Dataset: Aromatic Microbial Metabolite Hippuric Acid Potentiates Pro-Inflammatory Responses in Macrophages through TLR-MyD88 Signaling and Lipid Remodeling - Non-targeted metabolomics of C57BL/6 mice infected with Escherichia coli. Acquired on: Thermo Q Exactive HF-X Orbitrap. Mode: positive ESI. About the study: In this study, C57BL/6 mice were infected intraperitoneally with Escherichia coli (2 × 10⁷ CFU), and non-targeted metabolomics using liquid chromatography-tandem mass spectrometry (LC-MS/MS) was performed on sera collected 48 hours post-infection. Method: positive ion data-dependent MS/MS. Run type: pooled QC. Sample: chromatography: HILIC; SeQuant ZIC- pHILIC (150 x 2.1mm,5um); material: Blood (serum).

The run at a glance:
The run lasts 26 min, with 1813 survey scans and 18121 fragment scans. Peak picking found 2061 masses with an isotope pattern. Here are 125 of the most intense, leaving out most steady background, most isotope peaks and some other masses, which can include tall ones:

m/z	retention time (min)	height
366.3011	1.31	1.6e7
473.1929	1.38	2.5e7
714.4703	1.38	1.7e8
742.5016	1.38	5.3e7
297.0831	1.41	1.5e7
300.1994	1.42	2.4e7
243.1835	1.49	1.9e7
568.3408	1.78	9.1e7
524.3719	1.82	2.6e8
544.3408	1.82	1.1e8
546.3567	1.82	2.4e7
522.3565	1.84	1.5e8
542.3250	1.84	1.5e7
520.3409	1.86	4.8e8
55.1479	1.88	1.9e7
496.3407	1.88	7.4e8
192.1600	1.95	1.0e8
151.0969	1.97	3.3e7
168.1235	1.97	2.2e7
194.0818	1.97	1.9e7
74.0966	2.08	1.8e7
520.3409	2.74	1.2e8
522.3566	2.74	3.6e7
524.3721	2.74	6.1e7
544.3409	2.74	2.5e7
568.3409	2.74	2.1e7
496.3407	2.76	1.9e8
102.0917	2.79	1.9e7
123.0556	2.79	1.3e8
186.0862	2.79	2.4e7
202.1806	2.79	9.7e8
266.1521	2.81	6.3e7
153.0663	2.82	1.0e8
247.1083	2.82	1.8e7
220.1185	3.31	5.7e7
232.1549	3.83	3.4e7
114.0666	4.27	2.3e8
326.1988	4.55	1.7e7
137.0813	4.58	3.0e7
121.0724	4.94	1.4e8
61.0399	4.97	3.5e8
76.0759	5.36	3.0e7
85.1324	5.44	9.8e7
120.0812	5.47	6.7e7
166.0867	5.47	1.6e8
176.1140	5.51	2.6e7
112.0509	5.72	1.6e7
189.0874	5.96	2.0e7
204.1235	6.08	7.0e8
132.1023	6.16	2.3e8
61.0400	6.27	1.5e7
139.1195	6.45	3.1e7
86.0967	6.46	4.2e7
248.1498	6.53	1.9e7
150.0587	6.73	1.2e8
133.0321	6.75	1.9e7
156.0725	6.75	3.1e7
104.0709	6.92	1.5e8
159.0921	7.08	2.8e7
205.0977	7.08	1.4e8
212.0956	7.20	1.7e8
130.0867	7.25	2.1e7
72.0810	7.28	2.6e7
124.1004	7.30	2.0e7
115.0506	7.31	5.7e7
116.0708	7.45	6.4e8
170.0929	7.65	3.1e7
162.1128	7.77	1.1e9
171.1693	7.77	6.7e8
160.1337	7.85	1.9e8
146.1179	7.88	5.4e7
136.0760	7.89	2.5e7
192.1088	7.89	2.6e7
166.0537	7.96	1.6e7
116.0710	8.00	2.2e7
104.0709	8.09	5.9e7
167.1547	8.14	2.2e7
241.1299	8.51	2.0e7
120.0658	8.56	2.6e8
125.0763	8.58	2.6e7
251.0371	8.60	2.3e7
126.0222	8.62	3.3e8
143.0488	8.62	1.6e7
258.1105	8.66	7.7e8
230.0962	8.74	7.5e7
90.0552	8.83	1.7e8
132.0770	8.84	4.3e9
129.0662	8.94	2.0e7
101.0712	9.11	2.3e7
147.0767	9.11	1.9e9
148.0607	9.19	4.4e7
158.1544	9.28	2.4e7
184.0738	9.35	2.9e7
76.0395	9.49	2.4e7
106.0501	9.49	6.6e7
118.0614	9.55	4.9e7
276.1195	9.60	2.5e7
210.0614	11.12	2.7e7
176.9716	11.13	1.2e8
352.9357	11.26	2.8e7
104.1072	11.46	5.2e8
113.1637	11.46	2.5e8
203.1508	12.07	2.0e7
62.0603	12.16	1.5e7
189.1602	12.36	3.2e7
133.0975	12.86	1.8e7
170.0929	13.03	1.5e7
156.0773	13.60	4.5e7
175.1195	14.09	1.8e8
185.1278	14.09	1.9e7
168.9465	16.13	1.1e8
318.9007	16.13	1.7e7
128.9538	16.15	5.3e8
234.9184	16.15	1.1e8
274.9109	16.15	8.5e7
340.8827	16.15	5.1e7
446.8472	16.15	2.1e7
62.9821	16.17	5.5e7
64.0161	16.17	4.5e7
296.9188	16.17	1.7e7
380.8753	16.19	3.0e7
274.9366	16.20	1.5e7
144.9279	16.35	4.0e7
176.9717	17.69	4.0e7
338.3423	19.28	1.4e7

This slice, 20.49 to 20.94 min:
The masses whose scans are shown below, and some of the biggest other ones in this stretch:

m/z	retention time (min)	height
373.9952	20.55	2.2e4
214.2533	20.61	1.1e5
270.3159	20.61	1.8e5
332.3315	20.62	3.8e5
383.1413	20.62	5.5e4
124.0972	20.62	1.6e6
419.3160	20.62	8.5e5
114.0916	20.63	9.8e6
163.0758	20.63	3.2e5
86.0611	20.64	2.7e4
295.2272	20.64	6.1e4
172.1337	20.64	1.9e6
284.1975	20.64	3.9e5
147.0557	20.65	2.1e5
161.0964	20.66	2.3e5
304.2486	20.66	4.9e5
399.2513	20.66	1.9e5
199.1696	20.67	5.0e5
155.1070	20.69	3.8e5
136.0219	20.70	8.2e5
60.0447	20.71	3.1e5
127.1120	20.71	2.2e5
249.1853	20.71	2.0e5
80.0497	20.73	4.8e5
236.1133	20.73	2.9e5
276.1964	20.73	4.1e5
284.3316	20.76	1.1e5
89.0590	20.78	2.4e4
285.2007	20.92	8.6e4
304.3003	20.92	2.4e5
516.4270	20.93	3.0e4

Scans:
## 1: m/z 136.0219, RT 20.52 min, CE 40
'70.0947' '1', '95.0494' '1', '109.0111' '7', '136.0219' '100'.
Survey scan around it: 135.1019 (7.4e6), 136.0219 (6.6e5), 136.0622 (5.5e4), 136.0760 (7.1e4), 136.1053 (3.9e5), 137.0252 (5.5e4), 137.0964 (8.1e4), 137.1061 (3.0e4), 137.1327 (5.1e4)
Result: The ion is C7H6NS+. Confidence 1.00.
Peak formulas, by exact mass: 136.0219: precursor | 109.0111: C6H5S+ (HCN lost)

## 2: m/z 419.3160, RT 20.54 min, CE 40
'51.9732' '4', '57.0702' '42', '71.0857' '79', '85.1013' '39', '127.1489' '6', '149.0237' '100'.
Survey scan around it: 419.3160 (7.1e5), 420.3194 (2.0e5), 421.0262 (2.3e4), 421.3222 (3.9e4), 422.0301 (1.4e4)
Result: The ion is C26H43O4+. Confidence 1.00.
Peak formulas, by exact mass: 149.0237: C8H5O3+ | 127.1489: C9H19+ | 85.1013: C6H13+ | 71.0857: C5H11+ | 57.0702: C4H9+

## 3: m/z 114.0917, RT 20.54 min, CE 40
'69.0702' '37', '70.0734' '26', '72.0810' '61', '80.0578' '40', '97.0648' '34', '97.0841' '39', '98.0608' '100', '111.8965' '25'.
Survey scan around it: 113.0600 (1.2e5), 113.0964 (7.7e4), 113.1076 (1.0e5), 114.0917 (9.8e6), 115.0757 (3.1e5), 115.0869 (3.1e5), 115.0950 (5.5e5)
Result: C6H12NO+; most likely C6H11NO as [M+H]+. No structure assigned. Confidence 0.97.
Peak formulas, by exact mass: 98.0608: C5H8NO+ (CH4 lost) | 97.0648: C6H9O+ (NH3 lost) | 72.0810: C4H10N+ (C2H2O lost) | 69.0702: C5H9+ (CH3NO lost)
Possible structures (probability): Caprolactam, OC1=NCCCCC1 as [M+H]+ (0.28) | beta-Homovaline, CC(C)C(N)CC(=O)O as [M+H-H2O]+ (0.07) | not listed (0.65)

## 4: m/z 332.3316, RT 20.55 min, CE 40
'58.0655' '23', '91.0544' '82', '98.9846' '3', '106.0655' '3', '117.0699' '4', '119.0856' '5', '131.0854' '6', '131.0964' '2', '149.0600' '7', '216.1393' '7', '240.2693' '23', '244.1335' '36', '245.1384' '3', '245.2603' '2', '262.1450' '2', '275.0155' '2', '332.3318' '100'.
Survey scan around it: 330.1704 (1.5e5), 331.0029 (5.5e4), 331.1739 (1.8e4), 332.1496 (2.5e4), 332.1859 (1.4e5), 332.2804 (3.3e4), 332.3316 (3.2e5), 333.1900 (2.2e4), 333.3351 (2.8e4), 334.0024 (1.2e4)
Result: [M]+ of C23H42N: Benzyl-dimethyl-tetradecylammonium, CCCCCCCCCCCCCC[N+](C)(C)Cc1ccccc1, or an isomer much like it. Confidence 0.91.
Peak formulas, by exact mass: 332.3318: precursor | 240.2693: C16H34N+ (C7H8 lost) | 131.0854: C10H11+ | 119.0856: C9H11+ | 117.0699: C9H9+ | 91.0544: C7H7+ | 58.0655: C3H8N+

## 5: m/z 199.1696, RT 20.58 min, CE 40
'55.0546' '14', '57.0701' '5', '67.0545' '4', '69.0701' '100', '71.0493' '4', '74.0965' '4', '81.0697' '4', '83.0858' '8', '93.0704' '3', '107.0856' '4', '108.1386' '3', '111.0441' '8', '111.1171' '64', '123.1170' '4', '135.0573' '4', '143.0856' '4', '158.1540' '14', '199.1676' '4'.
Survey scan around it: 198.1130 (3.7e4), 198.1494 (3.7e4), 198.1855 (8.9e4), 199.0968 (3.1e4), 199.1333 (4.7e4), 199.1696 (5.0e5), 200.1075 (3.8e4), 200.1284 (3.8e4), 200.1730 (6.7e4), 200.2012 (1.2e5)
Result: The ion is C12H23O2+. Confidence 1.00.
Peak formulas, by exact mass: 199.1676: precursor | 111.1171: C8H15+ (C4H8O2 lost) | 83.0858: C6H11+ (C6H12O2 lost) | 81.0697: C6H9+ (C6H14O2 lost) | 71.0493: C4H7O+ (C8H16O lost) | 69.0701: C5H9+ (C7H14O2 lost) | 67.0545: C5H7+ (C7H16O2 lost) | 57.0701: C4H9+ (C8H14O2 lost) | 55.0546: C4H7+ (C8H16O2 lost)

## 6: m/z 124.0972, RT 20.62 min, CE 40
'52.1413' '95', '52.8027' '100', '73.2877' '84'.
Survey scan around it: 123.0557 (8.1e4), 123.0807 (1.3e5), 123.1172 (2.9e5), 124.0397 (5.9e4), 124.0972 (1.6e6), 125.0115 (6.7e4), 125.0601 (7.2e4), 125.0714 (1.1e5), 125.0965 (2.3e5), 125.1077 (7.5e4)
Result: Ion formula probably C4H14NO3+. Another ion of the same compound would help confirm this.

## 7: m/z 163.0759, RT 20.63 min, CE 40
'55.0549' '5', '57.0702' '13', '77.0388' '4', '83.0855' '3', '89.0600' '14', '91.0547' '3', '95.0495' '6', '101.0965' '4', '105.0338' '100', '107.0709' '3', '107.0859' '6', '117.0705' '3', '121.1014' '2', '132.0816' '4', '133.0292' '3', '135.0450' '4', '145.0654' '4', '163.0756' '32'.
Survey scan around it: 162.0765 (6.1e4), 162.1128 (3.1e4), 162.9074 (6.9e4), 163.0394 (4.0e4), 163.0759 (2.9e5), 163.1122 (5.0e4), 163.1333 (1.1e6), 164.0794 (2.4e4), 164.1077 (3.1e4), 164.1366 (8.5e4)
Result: The ion is C10H11O2+. Confidence 1.00.
Peak formulas, by exact mass: 163.0756: precursor | 107.0859: C8H11+ (C2O2 lost) | 105.0338: C7H5O+ (C3H6O lost) | 95.0495: C6H7O+ (C4H4O lost) | 55.0549: C4H7+ (C6H4O2 lost)
Possible structures for C10H10O2 [M+H]+ (probability): Benzoylacetone, CC(=O)CC(=O)c1ccccc1 (0.48) | Allyl benzoate, C=CCOC(=O)c1ccccc1 (0.10) | not listed (0.42)

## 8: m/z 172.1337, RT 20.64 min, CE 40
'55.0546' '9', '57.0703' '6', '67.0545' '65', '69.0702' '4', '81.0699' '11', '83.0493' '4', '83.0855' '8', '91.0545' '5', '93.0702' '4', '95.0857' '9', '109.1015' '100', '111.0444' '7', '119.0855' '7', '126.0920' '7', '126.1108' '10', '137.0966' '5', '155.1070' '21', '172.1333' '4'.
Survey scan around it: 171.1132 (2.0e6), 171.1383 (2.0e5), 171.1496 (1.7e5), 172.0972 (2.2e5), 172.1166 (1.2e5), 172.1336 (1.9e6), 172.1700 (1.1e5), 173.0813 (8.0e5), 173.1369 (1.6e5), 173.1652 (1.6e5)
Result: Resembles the [M+H]+ spectrum of FA 9:2 (m/z 155.1067); the precursor differs by +H3N. That gives C9H18NO2+. Probably ammonia added, most simply the ammonium adduct of the same compound; the site is not known. The link is tentative.
Peak formulas, by exact mass: 172.1333: precursor | 155.1070: C9H15O2+ (NH3 lost) | 137.0966: C9H13O+ (H2O + NH3 lost) | 126.0920: C7H12NO+ (C2H6O lost) | 119.0855: C9H11+ (2 H2O + NH3 lost) | 109.1015: C8H13+ (CH5NO2 lost) | 95.0857: C7H11+ (C2H7NO2 lost) | 93.0702: C7H9+ | 91.0545: C7H7+ | 83.0855: C6H11+ (C3H7NO2 lost) | 81.0699: C6H9+ (C3H9NO2 lost) | 69.0702: C5H9+ (C4H9NO2 lost) | 67.0545: C5H7+ (C4H11NO2 lost) | 57.0703: C4H9+ (C5H9NO2 lost) | 55.0546: C4H7+ (C5H11NO2 lost)

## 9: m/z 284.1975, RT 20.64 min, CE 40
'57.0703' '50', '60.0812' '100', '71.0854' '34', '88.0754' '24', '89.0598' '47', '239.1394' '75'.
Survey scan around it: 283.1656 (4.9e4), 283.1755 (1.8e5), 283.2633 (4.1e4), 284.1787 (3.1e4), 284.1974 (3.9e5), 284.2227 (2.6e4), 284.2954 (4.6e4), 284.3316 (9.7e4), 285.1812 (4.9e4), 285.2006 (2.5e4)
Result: Ion formula probably C14H26N3O3+. Confidence 0.54.
Peak formulas, by exact mass: 239.1394: C12H19N2O3+ (C2H7N lost) | 88.0754: C4H10NO+ (C10H16N2O2 lost) | 71.0854: C5H11+ | 60.0812: C3H10N+ | 57.0703: C4H9+

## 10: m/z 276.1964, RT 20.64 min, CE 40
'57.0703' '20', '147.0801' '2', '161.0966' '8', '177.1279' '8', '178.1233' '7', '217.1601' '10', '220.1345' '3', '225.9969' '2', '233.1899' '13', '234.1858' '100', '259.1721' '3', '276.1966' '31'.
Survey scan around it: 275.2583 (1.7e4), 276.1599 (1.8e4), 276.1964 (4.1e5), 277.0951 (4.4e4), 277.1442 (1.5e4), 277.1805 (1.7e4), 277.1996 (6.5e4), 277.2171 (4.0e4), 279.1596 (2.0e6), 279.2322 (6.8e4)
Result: The ion is C17H26NO2+. Confidence 0.93.
Peak formulas, by exact mass: 276.1966: precursor | 234.1858: C15H24NO+ (C2H2O lost) | 233.1899: C16H25O+ (HNCO lost) | 217.1601: C15H21O+ (C2H5NO lost) | 178.1233: C11H16NO+ (C6H10O lost) | 177.1279: C12H17O+ (C5H9NO lost) | 161.0966: C11H13O+ (C6H13NO lost) | 57.0703: C4H9+
Possible structures for C17H25NO2 [M+H]+ (probability): CC(C)(C)c1cc(C2CC(=O)N2)cc(C(C)(C)C)c1O (in silico) (0.10) | 3-(3,5-ditert-butyl-2-hydroxyphenyl)prop-2-enamide, CC(C)(C)c1cc(C=CC(N)=O)c(O)c(C(C)(C)C)c1 (0.03) | not listed (0.87)

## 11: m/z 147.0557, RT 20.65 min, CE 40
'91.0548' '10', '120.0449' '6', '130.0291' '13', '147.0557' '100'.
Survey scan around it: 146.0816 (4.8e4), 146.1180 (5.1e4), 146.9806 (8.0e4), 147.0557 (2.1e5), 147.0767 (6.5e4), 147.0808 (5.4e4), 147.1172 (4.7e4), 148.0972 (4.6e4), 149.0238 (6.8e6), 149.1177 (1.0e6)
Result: C8H7N2O+; most likely C8H6N2O as [M+H]+. No structure assigned. Confidence 0.90. The spectrum may be mixed.
Peak formulas, by exact mass: 147.0557: precursor | 120.0449: C7H6NO+ (HCN lost) | 91.0548: C7H7+ (CN2O lost)
Possible structures (probability): 2-methylidene-3H-pyran-4,4-dicarbonitrile, C=C1CC(C#N)(C#N)C=CO1 as [M+H]+ (0.06) | 4-cyanobenzamide, N#Cc1ccc(C(N)=O)cc1 as [M+H]+ (0.05) | 3,1-benzoxazin-4-imine, N=c1ocnc2ccccc12 as [M+H]+ (0.04) | 2-benzofuran-1,3-diimine, N=C1OC(=N)c2ccccc21 as [M+H]+ (0.04) | phthalamide, NC(=O)c1ccccc1C(N)=O as [M+H-H2O]+ (0.04) | not listed (0.77)

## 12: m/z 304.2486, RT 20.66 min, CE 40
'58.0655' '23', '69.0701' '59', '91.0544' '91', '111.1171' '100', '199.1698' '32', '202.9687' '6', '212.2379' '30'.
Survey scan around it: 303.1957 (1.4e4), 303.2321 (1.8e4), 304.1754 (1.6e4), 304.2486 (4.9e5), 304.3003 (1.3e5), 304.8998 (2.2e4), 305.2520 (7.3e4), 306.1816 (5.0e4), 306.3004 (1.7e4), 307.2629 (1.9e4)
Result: The ion is C16H34NO4+. Confidence 0.99.
Peak formulas, by exact mass: 212.2379: C14H30N+ (C2H4O4 lost) | 199.1698: C12H23O2+ (C4H11NO2 lost) | 111.1171: C8H15+ (C8H19NO4 lost) | 91.0544: C7H7+ | 69.0701: C5H9+

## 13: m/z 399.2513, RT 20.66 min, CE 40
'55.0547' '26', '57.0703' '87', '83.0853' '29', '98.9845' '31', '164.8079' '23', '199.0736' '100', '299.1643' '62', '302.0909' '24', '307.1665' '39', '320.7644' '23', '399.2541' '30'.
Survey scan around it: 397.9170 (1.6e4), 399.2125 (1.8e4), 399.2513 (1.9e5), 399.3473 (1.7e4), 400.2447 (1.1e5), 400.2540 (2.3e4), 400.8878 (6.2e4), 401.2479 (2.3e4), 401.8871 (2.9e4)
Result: [M+H]+ of C18H39O7P: Tri(butoxyethyl)phosphate, CCCCOCCOP(=O)(OCCOCCCC)OCCOCCCC, or an isomer much like it. Confidence 0.91. Likely class: Organic phosphoric acids and derivatives.
Peak formulas, by exact mass: 399.2541: precursor | 199.0736: C6H16O5P+ | 98.9845: H4O4P+ | 83.0853: C6H11+ | 57.0703: C4H9+ | 55.0547: C4H7+
Possible structures for C18H39O7P [M+H]+ (probability): Tri(butoxyethyl)phosphate, CCCCOCCOP(=O)(OCCOCCCC)OCCOCCCC (0.46) | not listed (0.54)

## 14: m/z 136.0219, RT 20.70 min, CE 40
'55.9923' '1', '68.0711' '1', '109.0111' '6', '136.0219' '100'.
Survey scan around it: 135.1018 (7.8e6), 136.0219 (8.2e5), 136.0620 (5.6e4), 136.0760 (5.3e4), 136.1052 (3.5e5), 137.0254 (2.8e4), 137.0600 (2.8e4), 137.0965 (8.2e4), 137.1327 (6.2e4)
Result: The ion is C7H6NS+. Confidence 0.93.
Peak formulas, by exact mass: 136.0219: precursor | 109.0111: C6H5S+ (HCN lost)

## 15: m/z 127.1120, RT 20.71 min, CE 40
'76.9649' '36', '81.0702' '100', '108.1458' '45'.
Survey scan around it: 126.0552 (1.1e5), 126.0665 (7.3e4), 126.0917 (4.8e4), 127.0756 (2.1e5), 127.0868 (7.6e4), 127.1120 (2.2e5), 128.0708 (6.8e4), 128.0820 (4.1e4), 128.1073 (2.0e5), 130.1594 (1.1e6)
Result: The ion is C8H15O+. Confidence 0.97.
Peak formulas, by exact mass: 81.0702: C6H9+ (C2H6O lost)

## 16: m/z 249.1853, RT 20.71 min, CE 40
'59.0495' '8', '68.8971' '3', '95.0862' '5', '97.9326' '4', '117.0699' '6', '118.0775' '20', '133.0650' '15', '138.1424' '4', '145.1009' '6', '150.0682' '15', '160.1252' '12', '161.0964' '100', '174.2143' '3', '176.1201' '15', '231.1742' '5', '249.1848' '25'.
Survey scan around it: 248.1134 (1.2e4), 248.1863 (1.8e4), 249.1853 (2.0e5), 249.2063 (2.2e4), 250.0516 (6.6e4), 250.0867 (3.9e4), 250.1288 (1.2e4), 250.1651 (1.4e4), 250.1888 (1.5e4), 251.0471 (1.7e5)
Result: The ion is C16H25O2+. Confidence 0.98.
Peak formulas, by exact mass: 249.1848: precursor | 231.1742: C16H23O+ (H2O lost) | 176.1201: C12H16O+• | 161.0964: C11H13O+ (C5H12O lost) | 160.1252: C12H16+• | 150.0682: C9H10O2+• | 145.1009: C11H13+ (C5H12O2 lost) | 133.0650: C9H9O+ (C7H16O lost) | 118.0775: C9H10+• | 117.0699: C9H9+ (C7H16O2 lost) | 95.0862: C7H11+ (C9H14O2 lost) | 59.0495: C3H7O+ (C13H18O lost)

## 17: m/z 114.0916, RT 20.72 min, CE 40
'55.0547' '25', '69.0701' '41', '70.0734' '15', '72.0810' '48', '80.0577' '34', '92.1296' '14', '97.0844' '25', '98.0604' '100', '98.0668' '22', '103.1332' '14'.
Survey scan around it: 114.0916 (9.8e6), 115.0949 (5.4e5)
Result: C6H12NO+; most likely C6H11NO as [M+H]+. No structure assigned. Confidence 0.98.
Peak formulas, by exact mass: 98.0604: C5H8NO+ (CH4 lost) | 72.0810: C4H10N+ (C2H2O lost) | 69.0701: C5H9+ (CH3NO lost) | 55.0547: C4H7+ (C2H5NO lost)
Possible structures (probability): Caprolactam, OC1=NCCCCC1 as [M+H]+ (0.28) | beta-Homovaline, CC(C)C(N)CC(=O)O as [M+H-H2O]+ (0.07) | not listed (0.65)

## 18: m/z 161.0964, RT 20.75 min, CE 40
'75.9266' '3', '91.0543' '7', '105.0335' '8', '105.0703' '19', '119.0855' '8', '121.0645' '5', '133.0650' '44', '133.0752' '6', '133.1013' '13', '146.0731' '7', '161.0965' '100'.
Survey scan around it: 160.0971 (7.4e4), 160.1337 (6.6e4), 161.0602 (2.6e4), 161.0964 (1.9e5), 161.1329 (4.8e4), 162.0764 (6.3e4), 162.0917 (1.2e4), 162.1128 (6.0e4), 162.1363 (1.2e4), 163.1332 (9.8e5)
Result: The ion is C11H13O+. Confidence 1.00.
Peak formulas, by exact mass: 161.0965: precursor | 146.0731: C10H10O+• | 133.1013: C10H13+ (CO lost) | 133.0650: C9H9O+ (C2H4 lost) | 121.0645: C8H9O+ (C3H4 lost) | 119.0855: C9H11+ (C2H2O lost) | 105.0703: C8H9+ (C3H4O lost) | 105.0335: C7H5O+ (C4H8 lost) | 91.0543: C7H7+ (C4H6O lost)

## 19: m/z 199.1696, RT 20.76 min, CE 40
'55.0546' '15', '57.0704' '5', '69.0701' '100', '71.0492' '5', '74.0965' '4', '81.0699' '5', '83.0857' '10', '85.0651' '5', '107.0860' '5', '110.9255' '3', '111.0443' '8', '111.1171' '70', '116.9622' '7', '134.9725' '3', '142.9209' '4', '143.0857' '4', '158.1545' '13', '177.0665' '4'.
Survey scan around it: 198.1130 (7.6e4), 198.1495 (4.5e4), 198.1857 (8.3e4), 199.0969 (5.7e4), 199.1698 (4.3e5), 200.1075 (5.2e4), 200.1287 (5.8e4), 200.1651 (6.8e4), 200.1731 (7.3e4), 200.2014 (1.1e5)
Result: The ion is C12H23O2+. Confidence 1.00.
Peak formulas, by exact mass: 111.1171: C8H15+ (C4H8O2 lost) | 107.0860: C8H11+ | 85.0651: C5H9O+ (C7H14O lost) | 83.0857: C6H11+ (C6H12O2 lost) | 81.0699: C6H9+ (C6H14O2 lost) | 71.0492: C4H7O+ (C8H16O lost) | 69.0701: C5H9+ (C7H14O2 lost) | 57.0704: C4H9+ (C8H14O2 lost) | 55.0546: C4H7+ (C8H16O2 lost)

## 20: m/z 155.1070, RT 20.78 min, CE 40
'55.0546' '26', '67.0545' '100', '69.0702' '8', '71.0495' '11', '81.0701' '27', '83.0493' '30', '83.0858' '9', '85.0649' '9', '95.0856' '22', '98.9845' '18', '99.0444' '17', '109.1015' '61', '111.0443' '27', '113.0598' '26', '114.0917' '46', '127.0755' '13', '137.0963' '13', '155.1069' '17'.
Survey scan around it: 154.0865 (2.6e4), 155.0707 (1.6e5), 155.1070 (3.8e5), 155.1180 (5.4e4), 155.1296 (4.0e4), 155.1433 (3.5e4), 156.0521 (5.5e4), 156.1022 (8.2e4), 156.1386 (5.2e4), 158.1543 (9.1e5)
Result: The ion is C9H15O2+. Confidence 1.00.
Peak formulas, by exact mass: 155.1069: precursor | 137.0963: C9H13O+ (H2O lost) | 127.0755: C7H11O2+ (C2H4 lost) | 113.0598: C6H9O2+ (C3H6 lost) | 111.0443: C6H7O2+ (C3H8 lost) | 109.1015: C8H13+ (CH2O2 lost) | 99.0444: C5H7O2+ (C4H8 lost) | 95.0856: C7H11+ (C2H4O2 lost) | 85.0649: C5H9O+ (C4H6O lost) | 83.0858: C6H11+ (C3H4O2 lost) | 83.0493: C5H7O+ (C4H8O lost) | 81.0701: C6H9+ (C3H6O2 lost) | 71.0495: C4H7O+ (C5H8O lost) | 69.0702: C5H9+ (C4H6O2 lost) | 67.0545: C5H7+ (C4H8O2 lost) | 55.0546: C4H7+ (C5H8O2 lost)

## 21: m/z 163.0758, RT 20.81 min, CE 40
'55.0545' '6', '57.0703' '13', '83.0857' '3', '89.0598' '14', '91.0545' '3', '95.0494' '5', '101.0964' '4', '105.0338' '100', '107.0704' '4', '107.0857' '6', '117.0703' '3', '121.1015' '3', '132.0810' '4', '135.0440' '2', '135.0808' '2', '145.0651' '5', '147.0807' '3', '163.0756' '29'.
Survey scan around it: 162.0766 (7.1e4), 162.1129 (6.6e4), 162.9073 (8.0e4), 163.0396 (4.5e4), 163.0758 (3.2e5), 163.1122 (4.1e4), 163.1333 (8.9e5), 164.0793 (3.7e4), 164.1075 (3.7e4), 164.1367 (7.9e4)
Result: The ion is C10H11O2+. Confidence 1.00.
Peak formulas, by exact mass: 163.0756: precursor | 145.0651: C10H9O+ (H2O lost) | 107.0857: C8H11+ (C2O2 lost) | 105.0338: C7H5O+ (C3H6O lost) | 95.0494: C6H7O+ (C4H4O lost) | 55.0545: C4H7+ (C6H4O2 lost)
Possible structures for C10H10O2 [M+H]+ (probability): Benzoylacetone, CC(=O)CC(=O)c1ccccc1 (0.48) | Allyl benzoate, C=CCOC(=O)c1ccccc1 (0.10) | not listed (0.42)

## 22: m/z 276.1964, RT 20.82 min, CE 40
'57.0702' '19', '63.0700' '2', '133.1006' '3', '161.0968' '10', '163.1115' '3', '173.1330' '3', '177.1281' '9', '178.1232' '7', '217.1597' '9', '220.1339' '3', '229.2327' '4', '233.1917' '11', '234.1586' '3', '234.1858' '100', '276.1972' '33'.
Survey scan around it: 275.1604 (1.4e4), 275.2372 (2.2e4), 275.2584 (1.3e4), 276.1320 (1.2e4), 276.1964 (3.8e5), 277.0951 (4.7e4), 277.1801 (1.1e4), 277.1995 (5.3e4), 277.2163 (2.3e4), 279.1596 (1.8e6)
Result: The ion is C17H26NO2+. Confidence 0.93.
Peak formulas, by exact mass: 276.1972: precursor | 234.1858: C15H24NO+ (C2H2O lost) | 217.1597: C15H21O+ (C2H5NO lost) | 178.1232: C11H16NO+ (C6H10O lost) | 177.1281: C12H17O+ (C5H9NO lost) | 161.0968: C11H13O+ (C6H13NO lost) | 57.0702: C4H9+

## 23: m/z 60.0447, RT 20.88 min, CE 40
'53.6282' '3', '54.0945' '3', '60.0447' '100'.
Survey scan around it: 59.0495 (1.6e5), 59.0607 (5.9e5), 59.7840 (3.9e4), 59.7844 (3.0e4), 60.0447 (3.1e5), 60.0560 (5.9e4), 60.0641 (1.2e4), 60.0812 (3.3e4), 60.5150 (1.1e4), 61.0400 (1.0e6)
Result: The ion is C2H6NO+. May be an in-source fragment.

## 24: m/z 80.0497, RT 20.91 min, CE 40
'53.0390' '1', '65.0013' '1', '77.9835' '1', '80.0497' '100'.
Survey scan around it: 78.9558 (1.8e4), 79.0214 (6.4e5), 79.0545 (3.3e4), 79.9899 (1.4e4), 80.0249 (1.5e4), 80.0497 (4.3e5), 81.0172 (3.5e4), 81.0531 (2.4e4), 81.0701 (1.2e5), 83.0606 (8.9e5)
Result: The ion is C5H6N+.

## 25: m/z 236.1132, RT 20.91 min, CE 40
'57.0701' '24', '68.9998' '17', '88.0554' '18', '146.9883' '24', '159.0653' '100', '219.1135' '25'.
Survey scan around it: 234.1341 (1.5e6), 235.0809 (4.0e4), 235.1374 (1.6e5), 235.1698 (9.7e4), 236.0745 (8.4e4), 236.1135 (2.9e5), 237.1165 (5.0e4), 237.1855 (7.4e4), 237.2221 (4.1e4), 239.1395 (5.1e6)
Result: [M+NH4]+ of C9H14O6; best candidate, uncertain: triacetin, CC(=O)OCC(COC(C)=O)OC(C)=O. Confidence 0.61.
Peak formulas, by exact mass: 159.0653: C7H11O4+ (C2H7NO2 lost) | 57.0701: C4H9+ (C5H9NO6 lost)
Possible structures for C9H14O6 [M+NH4]+ (probability): triacetin, CC(=O)OCC(COC(C)=O)OC(C)=O (0.61) | not listed (0.39)

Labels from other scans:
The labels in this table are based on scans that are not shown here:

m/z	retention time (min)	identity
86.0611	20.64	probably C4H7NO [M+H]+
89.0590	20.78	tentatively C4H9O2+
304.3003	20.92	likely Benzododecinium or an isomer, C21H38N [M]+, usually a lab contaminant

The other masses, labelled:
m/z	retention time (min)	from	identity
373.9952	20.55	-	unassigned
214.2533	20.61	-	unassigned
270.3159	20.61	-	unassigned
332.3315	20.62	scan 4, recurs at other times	Benzyl-dimethyl-tetradecylammonium or an isomer, C23H42N [M]+, usually a lab contaminant (perhaps background, or a peak's tail)
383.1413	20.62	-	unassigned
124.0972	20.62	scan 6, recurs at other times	tentatively C4H14NO3+ (perhaps background, or a peak's tail)
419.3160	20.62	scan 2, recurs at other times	C26H43O4+ (perhaps background, or a peak's tail)
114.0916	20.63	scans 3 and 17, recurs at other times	probably C6H11NO [M+H]+ (perhaps background, or a peak's tail)
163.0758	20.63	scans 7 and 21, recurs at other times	C10H11O2+ (perhaps background, or a peak's tail)
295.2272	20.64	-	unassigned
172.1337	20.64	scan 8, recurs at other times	C9H18NO2+ (perhaps background, or a peak's tail)
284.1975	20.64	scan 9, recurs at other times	tentatively C14H26N3O3+ (perhaps background, or a peak's tail)
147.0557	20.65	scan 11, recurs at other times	probably C8H6N2O [M+H]+ (the spectrum may be mixed) (perhaps background, or a peak's tail)
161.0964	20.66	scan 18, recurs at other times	C11H13O+ (perhaps background, or a peak's tail)
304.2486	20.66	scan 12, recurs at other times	C16H34NO4+ (perhaps background, or a peak's tail)
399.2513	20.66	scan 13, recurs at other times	Tri(butoxyethyl)phosphate or an isomer, C18H39O7P [M+H]+, usually a lab contaminant (perhaps background, or a peak's tail)
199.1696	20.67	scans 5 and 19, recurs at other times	C12H23O2+ (perhaps background, or a peak's tail)
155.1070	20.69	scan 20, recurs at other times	C9H15O2+ (perhaps background, or a peak's tail)
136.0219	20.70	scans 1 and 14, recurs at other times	C7H6NS+ (perhaps background, or a peak's tail)
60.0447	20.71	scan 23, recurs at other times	probably C2H6NO+ (perhaps background, or a peak's tail)
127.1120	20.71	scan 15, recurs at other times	C8H15O+ (perhaps background, or a peak's tail)
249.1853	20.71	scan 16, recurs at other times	C16H25O2+ (perhaps background, or a peak's tail)
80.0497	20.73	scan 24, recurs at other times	probably C5H6N+ (perhaps background, or a peak's tail)
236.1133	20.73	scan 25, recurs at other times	tentatively triacetin, C9H14O6 [M+NH4]+ (perhaps background, or a peak's tail)
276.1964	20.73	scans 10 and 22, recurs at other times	C17H26NO2+ (perhaps background, or a peak's tail)
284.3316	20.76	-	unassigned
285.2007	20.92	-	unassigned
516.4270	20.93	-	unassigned